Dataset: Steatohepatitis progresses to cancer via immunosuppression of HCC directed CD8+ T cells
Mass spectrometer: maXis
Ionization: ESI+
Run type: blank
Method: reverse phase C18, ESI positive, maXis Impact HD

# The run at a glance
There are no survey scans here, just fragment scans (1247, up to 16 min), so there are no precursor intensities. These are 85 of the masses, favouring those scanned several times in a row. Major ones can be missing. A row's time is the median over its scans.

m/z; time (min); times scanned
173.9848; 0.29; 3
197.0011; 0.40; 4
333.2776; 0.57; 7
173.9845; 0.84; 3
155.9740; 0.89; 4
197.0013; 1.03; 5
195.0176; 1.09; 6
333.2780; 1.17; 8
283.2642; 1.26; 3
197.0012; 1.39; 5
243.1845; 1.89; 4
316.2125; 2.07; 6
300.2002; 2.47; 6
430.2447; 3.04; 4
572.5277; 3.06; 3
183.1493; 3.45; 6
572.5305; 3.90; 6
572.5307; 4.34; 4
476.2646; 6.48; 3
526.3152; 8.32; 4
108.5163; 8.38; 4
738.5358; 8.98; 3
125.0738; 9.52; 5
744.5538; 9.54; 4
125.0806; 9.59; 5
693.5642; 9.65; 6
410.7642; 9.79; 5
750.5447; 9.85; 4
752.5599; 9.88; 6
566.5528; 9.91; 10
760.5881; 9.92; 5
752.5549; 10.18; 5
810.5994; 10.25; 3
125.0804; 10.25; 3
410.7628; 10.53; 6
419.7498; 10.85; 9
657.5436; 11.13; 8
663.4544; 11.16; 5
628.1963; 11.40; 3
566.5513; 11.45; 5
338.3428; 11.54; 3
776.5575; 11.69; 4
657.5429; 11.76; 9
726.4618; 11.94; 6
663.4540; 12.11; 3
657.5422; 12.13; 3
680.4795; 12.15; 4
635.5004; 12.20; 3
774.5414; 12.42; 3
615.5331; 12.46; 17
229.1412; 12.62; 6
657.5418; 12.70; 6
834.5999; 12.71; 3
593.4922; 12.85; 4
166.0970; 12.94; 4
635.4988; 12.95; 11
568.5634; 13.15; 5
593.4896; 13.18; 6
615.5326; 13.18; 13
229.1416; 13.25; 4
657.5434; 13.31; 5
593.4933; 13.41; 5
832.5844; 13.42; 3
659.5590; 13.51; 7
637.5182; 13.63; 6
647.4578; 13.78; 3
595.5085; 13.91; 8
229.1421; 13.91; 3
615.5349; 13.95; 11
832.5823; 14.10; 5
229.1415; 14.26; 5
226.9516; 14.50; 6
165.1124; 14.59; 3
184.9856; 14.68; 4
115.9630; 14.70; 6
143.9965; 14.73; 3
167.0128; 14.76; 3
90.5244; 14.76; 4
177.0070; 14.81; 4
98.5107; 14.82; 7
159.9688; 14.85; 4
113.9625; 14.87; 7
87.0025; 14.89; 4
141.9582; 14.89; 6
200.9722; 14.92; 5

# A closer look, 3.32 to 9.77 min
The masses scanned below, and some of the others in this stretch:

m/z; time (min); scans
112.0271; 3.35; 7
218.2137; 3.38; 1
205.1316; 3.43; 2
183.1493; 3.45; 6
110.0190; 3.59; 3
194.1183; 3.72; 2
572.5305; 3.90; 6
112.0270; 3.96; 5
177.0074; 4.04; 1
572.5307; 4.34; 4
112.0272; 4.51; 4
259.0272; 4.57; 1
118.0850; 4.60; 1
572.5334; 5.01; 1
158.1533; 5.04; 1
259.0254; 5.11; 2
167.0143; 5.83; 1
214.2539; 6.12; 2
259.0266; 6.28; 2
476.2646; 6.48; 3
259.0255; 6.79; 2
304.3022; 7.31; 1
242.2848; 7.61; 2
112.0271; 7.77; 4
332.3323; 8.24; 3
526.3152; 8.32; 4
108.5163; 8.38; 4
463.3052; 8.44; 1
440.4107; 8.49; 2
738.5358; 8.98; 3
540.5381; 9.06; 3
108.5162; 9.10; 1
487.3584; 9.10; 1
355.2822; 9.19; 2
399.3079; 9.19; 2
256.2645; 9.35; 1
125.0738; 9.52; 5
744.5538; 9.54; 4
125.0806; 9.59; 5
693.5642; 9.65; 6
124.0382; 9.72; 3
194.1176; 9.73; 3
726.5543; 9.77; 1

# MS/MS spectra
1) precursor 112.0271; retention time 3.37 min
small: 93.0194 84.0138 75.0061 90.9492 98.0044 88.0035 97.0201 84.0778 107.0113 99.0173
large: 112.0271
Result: Fragments with one fitting formula: 99.0173 C3H3N2O2+.

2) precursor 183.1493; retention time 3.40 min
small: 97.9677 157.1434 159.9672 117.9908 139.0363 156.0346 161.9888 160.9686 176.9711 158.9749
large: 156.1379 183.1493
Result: C10H19N2O+; most likely C10H18N2O as [M+H]+. No structure assigned. A better scan would help confirm this.
Peak formulas, by exact mass: 156.1379 C9H18NO+ (loss of HCN); 183.1493 precursor

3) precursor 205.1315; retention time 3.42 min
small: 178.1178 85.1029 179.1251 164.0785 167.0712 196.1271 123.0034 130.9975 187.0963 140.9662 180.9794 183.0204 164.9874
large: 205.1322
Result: Elutes with scan 2, and together they fit one molecule, C10H18N2O, as [M+H]+ there and [M+Na]+ here. So this ion is probably C10H18N2NaO+.

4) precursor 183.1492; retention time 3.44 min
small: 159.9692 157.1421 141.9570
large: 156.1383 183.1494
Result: C10H19N2O+; most likely C10H18N2O as [M+H]+. No structure assigned. A better scan would help confirm this.
Peak formulas, by exact mass: 156.1383 C9H18NO+ (loss of HCN); 183.1494 precursor

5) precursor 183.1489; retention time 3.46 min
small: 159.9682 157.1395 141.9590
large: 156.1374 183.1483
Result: C10H19N2O+; most likely C10H18N2O as [M+H]+. No structure assigned. A better scan would help confirm this.
Peak formulas, by exact mass: 156.1374 C9H18NO+ (loss of HCN); 183.1483 precursor

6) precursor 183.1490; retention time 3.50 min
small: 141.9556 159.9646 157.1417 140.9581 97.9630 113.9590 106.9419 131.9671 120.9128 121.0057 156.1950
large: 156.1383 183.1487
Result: C10H19N2O+; most likely C10H18N2O as [M+H]+. No structure assigned. A better scan would help confirm this.
Peak formulas, by exact mass: 156.1383 C9H18NO+ (loss of HCN); 183.1487 precursor

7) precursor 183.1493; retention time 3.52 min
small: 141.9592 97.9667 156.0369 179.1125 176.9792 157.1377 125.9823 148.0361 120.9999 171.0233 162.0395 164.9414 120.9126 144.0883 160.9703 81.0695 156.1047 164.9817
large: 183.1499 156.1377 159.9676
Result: C10H19N2O+; most likely C10H18N2O as [M+H]+. No structure assigned. A better scan would help confirm this.
Peak formulas, by exact mass: 156.1377 C9H18NO+ (loss of HCN); 183.1499 precursor

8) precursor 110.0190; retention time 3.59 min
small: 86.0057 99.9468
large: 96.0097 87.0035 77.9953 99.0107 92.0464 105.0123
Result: Reads as inorganic or metal-containing ion.

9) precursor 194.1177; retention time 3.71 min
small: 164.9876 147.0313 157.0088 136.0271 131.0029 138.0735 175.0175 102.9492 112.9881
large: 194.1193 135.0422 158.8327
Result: Ion formula probably C11H16NO2+. A better scan would help confirm this.

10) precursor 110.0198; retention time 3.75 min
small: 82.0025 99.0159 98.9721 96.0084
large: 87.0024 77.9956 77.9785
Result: Reads as inorganic or metal-containing ion. A better scan would help confirm this.

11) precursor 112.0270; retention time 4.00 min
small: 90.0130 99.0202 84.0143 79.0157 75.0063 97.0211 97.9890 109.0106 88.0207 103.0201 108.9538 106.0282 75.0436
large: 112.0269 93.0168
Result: Not annotated.

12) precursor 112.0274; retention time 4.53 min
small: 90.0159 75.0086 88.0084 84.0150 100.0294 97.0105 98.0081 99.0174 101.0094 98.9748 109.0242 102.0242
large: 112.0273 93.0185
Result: Unassigned.

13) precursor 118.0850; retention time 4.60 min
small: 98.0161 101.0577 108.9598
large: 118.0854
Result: Ion formula probably C5H12NO2+. A better scan would help confirm this.

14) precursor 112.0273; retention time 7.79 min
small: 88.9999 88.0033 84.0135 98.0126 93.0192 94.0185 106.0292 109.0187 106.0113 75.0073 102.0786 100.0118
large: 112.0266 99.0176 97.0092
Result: Fragments with one fitting formula: 99.0176 C3H3N2O2+.

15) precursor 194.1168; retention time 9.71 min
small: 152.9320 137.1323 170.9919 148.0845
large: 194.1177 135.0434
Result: Ion formula probably C11H16NO2+.
Peak formulas, by exact mass: 135.0434 C8H7O2+ (loss of C3H9N); 194.1177 precursor

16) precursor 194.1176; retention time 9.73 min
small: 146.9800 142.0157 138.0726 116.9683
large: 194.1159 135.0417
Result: Ion formula probably C11H16NO2+.

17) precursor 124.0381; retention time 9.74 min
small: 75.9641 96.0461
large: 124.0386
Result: The ion is C6H6NO2+. A better scan would help confirm this.

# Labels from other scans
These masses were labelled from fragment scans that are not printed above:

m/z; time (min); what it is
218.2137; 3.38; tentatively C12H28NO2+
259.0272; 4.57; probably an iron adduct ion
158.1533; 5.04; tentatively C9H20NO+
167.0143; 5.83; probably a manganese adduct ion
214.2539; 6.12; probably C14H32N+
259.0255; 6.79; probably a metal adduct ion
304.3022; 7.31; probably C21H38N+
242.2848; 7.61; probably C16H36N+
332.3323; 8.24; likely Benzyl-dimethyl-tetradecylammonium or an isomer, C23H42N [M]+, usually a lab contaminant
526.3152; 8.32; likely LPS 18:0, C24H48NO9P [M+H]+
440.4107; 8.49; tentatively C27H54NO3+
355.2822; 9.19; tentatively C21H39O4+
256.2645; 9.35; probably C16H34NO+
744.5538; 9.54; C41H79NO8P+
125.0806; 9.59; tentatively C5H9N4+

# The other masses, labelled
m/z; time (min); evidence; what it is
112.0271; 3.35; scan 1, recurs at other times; not assigned (perhaps background, or a peak's tail)
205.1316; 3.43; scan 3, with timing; probably [M+Na]+ of the molecule that gives 183.1493 (C10H18N2O)
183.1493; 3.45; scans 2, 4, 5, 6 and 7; probably C10H18N2O [M+H]+
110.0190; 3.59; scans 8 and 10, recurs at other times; probably an inorganic or metal-containing ion (perhaps background, or a peak's tail)
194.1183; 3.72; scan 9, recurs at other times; tentatively C11H16NO2+ (perhaps background, or a peak's tail)
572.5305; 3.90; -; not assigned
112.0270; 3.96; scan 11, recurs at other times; not assigned (perhaps background, or a peak's tail)
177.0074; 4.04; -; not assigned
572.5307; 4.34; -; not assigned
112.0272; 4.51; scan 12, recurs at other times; not assigned (perhaps background, or a peak's tail)
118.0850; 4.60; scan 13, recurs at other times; tentatively C5H12NO2+ (perhaps background, or a peak's tail)
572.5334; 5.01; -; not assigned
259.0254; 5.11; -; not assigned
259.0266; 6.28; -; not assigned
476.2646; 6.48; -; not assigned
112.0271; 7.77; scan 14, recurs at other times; not assigned (perhaps background, or a peak's tail)
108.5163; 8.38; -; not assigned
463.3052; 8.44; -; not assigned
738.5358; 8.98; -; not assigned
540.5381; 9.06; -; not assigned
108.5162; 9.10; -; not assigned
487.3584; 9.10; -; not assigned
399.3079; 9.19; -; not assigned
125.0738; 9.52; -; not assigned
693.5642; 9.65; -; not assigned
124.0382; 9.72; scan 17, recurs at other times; probably C6H6NO2+ (perhaps background, or a peak's tail)
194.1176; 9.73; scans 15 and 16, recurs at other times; tentatively C11H16NO2+ (perhaps background, or a peak's tail)
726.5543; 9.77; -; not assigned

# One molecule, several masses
- At 3.45 min, 2 masses probably come from one molecule, C10H18N2O: 183.1493 [M+H]+ and 205.1316 [M+Na]+.